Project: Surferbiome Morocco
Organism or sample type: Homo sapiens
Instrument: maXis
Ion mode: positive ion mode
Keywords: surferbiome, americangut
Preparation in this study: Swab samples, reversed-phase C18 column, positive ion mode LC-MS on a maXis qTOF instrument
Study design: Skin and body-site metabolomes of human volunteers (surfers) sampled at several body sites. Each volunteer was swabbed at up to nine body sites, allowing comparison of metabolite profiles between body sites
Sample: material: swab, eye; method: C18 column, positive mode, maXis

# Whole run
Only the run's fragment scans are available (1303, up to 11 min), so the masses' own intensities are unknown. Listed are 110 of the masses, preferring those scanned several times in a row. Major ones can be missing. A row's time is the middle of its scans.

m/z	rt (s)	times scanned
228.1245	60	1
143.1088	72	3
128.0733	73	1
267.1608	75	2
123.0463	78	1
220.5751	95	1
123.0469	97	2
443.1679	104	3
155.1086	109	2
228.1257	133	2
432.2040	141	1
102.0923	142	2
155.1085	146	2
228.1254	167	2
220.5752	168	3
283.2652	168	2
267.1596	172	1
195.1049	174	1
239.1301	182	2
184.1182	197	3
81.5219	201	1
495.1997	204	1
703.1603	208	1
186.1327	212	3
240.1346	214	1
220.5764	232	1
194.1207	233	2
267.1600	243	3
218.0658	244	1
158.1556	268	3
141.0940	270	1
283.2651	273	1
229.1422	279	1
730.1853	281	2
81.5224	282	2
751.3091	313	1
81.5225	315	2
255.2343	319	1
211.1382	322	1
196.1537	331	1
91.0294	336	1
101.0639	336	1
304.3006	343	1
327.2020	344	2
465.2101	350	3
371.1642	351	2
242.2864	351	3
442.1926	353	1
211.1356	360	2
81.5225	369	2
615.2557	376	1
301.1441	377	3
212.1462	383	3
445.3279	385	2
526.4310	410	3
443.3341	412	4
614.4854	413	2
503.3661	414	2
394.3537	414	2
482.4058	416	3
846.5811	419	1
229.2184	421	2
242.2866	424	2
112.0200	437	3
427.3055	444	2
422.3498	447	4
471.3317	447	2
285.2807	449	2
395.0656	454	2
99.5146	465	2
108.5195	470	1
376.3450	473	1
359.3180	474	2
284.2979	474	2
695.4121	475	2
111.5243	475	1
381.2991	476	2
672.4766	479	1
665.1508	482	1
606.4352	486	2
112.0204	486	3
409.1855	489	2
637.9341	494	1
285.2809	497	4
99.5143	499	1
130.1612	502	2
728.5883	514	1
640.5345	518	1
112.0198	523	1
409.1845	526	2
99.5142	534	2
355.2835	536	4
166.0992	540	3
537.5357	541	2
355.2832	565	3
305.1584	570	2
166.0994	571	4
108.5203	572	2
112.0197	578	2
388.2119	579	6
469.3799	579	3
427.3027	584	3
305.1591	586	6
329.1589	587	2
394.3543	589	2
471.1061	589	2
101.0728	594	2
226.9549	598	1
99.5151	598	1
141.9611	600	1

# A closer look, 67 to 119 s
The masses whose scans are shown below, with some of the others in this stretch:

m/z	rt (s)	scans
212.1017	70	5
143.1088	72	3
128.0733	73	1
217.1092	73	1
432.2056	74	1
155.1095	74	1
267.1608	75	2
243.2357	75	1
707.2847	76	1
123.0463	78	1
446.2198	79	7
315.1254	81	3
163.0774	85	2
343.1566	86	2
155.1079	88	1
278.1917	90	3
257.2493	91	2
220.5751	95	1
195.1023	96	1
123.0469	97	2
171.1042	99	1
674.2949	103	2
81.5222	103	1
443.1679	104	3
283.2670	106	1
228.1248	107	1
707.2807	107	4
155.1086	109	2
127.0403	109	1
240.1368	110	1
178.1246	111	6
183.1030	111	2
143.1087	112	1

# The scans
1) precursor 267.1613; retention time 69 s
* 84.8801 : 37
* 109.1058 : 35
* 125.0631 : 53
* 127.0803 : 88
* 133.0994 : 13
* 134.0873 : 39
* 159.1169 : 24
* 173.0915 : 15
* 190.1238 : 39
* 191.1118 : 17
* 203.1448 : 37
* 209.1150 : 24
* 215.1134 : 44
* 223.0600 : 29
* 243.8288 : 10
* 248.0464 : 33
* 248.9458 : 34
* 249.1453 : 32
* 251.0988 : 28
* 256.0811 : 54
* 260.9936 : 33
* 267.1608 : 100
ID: Mass differences fit CH2O2 + H2O to 203.1448. Tentative composition C15H23O4+. A better scan would help confirm this. Much of the strong signal is not assigned to this ion.

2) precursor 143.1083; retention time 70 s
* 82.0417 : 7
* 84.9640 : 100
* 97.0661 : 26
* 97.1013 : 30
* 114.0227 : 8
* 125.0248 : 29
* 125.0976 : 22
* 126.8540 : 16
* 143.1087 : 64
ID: Mass differences fit H2O to 125.0976, C2H6O to 97.0661. C8H15O2+; most likely C8H14O2 as [M+H]+. No structure assigned.

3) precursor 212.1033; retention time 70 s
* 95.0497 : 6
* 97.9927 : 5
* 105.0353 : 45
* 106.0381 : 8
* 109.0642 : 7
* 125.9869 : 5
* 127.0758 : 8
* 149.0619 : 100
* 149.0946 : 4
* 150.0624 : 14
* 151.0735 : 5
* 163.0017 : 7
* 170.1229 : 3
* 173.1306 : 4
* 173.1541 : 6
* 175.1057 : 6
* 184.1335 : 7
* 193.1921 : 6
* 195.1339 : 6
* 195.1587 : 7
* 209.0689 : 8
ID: Ranked ion formulas (unconfirmed): C9H14N3O3+ 0.12.

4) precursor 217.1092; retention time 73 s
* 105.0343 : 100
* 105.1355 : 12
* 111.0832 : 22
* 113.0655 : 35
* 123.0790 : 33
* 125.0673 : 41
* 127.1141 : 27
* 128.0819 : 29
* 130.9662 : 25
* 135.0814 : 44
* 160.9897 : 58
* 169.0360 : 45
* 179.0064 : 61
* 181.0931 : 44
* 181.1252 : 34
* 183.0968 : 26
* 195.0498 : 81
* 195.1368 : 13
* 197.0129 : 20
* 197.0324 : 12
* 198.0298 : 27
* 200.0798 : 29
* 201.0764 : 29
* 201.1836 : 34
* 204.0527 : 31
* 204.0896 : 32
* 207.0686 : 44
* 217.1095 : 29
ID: Tentative composition C10H17O5+. This ion alone may not settle the call. Much of the strong signal is not assigned to this ion.

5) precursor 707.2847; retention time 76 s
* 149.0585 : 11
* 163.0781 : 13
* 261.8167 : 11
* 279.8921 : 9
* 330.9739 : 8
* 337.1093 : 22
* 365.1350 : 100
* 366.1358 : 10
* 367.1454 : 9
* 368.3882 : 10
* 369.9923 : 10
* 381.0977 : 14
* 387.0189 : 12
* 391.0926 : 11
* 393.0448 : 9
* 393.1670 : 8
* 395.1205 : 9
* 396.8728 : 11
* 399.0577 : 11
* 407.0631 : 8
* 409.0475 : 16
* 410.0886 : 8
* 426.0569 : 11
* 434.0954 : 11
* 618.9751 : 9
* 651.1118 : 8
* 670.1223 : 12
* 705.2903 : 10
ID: Tentative composition C40H44NaO10+. This ion alone may not settle the call.

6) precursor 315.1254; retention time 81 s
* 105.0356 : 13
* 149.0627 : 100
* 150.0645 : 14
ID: Tentative composition C18H19O5+. This ion alone may not settle the call. Much of the strong signal is not assigned to this ion.

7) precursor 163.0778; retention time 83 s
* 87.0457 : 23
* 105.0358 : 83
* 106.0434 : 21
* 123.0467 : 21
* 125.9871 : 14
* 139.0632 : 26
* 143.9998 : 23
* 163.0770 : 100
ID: Tentative composition C10H11O2+. A better scan would help confirm this.
Possible structures for C10H10O2 [M+H]+ (probability): Allyl benzoate, C=CCOC(=O)c1ccccc1: 24% | Benzoylacetone, CC(=O)CC(=O)c1ccccc1: 6% | cyclopropyl benzoate, O=C(OC1CC1)c1ccccc1: 4% | none of these: 66%

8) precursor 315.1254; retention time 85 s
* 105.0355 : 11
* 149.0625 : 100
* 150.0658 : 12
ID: Likely Diethylene glycol dibenzoate, O=C(OCCOCCOC(=O)c1ccccc1)c1ccccc1 or a close isomer (C18H18O5, [M+H]+).
Possible structures for C18H18O5 [M+H]+ (probability): Diethylene glycol dibenzoate, O=C(OCCOCCOC(=O)c1ccccc1)c1ccccc1: 42% | none of these: 58%

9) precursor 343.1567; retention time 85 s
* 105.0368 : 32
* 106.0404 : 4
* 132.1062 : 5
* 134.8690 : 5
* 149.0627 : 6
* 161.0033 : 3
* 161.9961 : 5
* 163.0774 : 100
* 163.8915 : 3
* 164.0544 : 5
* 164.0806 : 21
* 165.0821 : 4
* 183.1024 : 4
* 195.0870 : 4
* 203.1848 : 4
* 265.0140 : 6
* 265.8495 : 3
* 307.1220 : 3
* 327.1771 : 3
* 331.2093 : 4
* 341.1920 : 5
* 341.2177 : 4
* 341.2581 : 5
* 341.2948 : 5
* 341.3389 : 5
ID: Likely Di(propylene glycol) dibenzoate, CC(COCC(C)OC(=O)c1ccccc1)OC(=O)c1ccccc1 or a close isomer (C20H22O5, [M+H]+). A better scan would help confirm this.
Possible structures for C20H22O5 [M+H]+ (probability): Di(propylene glycol) dibenzoate, CC(COCC(C)OC(=O)c1ccccc1)OC(=O)c1ccccc1: 47% | 2-(2-benzoyloxypropoxy)propyl benzoate, CC(COC(=O)c1ccccc1)OCC(C)OC(=O)c1ccccc1: 8% | 3-(3-benzoyloxypropoxy)propyl benzoate, O=C(OCCCOCCCOC(=O)c1ccccc1)c1ccccc1: 7% | none of these: 38%

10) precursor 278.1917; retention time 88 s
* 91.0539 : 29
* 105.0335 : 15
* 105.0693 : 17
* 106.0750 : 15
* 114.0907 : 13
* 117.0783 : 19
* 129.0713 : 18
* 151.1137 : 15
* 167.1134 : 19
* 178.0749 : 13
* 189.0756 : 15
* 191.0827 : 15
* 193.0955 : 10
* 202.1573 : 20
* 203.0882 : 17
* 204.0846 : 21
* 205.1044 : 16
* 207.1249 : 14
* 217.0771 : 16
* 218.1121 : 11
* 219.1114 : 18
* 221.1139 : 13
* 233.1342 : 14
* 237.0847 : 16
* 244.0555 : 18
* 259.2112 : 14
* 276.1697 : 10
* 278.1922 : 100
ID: Mass differences fit C2H7N to 233.1342. Tentative composition C20H24N+. Much of the strong signal is not assigned to this ion.

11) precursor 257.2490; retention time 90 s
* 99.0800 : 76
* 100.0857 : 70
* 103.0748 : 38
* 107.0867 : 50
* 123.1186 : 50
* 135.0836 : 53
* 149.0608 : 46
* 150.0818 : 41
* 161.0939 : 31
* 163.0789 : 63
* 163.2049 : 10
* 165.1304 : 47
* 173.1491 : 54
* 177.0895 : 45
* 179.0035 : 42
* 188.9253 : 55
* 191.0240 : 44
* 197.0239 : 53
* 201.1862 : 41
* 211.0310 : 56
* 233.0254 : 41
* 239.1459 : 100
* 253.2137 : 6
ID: Mass differences fit C4H8 to 201.1862.

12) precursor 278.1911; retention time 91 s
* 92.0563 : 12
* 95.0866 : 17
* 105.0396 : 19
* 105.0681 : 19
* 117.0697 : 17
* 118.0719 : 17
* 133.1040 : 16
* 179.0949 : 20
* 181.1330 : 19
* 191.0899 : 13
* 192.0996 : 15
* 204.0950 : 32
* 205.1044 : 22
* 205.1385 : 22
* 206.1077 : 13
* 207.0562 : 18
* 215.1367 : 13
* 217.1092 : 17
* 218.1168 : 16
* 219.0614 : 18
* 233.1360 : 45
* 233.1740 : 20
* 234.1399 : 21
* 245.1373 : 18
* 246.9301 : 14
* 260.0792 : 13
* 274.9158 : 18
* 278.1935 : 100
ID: Tentative composition C20H24N+. Much of the strong signal is not assigned to this ion.

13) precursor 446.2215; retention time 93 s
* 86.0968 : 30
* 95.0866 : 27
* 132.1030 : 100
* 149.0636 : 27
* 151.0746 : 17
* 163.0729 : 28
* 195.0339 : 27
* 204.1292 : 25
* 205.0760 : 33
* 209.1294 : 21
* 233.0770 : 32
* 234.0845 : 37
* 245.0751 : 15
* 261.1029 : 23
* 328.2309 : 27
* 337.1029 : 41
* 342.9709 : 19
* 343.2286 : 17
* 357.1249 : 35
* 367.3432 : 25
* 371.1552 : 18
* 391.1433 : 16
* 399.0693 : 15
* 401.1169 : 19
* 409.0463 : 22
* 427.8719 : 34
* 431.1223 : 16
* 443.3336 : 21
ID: Small ions: 95.0866 C7H11+, 86.0968 C5H12N+. Possible markers: 86.0968 (leucine or isoleucine immonium).

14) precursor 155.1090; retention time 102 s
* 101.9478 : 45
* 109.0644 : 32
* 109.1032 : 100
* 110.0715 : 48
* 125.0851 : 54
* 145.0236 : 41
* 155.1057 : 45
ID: Mass differences fit CH2O2 to 109.1032. Tentative composition C9H15O2+. A better scan would help confirm this.

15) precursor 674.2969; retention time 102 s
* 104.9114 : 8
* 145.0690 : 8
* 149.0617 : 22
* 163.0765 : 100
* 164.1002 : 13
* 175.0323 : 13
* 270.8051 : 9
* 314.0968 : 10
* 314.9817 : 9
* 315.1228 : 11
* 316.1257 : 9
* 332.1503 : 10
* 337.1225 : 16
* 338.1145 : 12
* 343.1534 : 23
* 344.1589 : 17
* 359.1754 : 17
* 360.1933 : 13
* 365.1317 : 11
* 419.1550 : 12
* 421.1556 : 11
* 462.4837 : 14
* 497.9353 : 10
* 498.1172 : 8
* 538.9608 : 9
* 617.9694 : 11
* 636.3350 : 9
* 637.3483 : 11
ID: Ranked ion formulas (unconfirmed): C31H49NO13P+ 0.18.

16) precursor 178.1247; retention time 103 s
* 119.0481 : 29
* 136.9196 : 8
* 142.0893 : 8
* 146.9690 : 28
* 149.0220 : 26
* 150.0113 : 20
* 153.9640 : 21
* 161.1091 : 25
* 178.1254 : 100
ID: Tentative composition C11H16NO+. A better scan would help confirm this.

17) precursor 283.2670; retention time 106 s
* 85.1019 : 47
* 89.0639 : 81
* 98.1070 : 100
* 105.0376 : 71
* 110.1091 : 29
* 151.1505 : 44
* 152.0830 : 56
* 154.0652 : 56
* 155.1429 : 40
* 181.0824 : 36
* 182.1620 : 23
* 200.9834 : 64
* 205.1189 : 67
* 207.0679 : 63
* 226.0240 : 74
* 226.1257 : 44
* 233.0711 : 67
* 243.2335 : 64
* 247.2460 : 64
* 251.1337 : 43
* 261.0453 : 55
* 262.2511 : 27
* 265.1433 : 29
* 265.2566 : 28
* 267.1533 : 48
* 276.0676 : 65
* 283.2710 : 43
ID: Mass differences fit H2O to 265.2566, 2 H2O to 247.2460. Small ions: 151.1505 C11H19+.

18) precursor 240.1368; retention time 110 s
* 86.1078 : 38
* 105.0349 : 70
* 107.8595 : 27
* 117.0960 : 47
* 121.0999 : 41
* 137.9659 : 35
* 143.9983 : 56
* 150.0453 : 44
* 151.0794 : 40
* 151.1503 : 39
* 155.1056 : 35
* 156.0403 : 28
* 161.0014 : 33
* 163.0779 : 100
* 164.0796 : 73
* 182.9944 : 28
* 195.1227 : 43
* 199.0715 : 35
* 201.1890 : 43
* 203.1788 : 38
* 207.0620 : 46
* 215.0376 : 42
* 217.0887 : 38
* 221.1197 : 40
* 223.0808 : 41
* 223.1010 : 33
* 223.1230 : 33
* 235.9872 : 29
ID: Not annotated.

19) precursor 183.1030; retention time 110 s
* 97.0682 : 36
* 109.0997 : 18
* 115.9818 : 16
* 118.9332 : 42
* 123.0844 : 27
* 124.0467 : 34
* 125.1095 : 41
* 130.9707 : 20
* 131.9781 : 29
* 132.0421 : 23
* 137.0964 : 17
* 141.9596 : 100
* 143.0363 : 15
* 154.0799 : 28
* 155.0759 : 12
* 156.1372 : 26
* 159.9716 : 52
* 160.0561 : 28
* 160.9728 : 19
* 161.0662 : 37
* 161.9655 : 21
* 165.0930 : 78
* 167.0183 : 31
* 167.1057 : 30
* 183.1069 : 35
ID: Mass differences fit H2O to 165.0930, CH2O2 to 137.0964. Composition C10H15O3+; not identified further. A better scan would help confirm this. Much of the strong signal is not assigned to this ion.

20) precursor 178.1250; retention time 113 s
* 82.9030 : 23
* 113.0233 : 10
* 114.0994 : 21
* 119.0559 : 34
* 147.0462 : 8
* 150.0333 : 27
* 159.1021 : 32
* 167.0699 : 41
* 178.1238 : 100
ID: Tentative composition C11H16NO+. A better scan would help confirm this. Much of the strong signal is not assigned to this ion.

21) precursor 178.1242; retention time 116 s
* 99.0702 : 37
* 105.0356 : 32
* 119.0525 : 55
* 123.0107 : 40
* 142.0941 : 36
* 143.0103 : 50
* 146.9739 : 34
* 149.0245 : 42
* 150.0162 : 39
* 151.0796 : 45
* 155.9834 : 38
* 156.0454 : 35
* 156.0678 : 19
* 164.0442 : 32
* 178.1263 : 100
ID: Tentative composition C11H16NO+. A better scan would help confirm this. Much of the strong signal is not assigned to this ion.

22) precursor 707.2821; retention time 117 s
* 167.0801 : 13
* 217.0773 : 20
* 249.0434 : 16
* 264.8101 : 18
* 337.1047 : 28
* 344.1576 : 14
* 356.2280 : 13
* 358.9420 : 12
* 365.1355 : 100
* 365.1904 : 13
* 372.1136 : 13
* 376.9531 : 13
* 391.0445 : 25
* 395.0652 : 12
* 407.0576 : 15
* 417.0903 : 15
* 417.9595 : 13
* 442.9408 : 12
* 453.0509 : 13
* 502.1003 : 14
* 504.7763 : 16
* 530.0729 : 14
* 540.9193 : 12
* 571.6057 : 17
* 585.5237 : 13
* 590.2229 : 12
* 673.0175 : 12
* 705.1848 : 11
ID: Tentative composition C40H44NaO10+. This ion alone may not settle the call.

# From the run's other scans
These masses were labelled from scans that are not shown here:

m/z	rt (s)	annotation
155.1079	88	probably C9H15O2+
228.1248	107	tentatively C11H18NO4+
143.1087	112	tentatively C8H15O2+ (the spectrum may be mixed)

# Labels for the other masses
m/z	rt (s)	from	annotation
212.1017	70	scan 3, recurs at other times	unlabelled (perhaps background, or a peak's tail)
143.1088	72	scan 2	probably C8H14O2 [M+H]+
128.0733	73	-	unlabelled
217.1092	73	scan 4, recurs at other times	tentatively C10H17O5+ (the spectrum may be mixed) (perhaps background, or a peak's tail)
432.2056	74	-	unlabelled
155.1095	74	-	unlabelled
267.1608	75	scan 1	tentatively C15H23O4+ (the spectrum may be mixed)
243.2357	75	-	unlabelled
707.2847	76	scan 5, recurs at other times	tentatively C40H44NaO10+ (perhaps background, or a peak's tail)
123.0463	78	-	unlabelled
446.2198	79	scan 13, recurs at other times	unlabelled (perhaps background, or a peak's tail)
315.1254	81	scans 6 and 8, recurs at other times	likely Diethylene glycol dibenzoate or an isomer, C18H18O5 [M+H]+, usually a lab contaminant (perhaps background, or a peak's tail)
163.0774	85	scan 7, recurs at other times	tentatively C10H11O2+ (perhaps background, or a peak's tail)
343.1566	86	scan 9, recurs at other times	likely Di(propylene glycol) dibenzoate or an isomer, C20H22O5 [M+H]+, usually a lab contaminant (perhaps background, or a peak's tail)
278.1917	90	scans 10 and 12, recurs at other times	tentatively C20H24N+ (the spectrum may be mixed) (perhaps background, or a peak's tail)
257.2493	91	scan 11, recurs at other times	unlabelled (perhaps background, or a peak's tail)
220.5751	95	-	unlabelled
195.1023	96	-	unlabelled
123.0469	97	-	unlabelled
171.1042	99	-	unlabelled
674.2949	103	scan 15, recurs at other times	unlabelled (perhaps background, or a peak's tail)
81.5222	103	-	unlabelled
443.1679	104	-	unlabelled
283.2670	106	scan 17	unlabelled
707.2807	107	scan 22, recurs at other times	tentatively C40H44NaO10+ (perhaps background, or a peak's tail)
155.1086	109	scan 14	tentatively C9H15O2+
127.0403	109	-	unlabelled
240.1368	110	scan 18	unlabelled
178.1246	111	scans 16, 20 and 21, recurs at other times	tentatively C11H16NO+ (perhaps background, or a peak's tail)
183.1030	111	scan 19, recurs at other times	probably C10H15O3+ (the spectrum may be mixed) (perhaps background, or a peak's tail)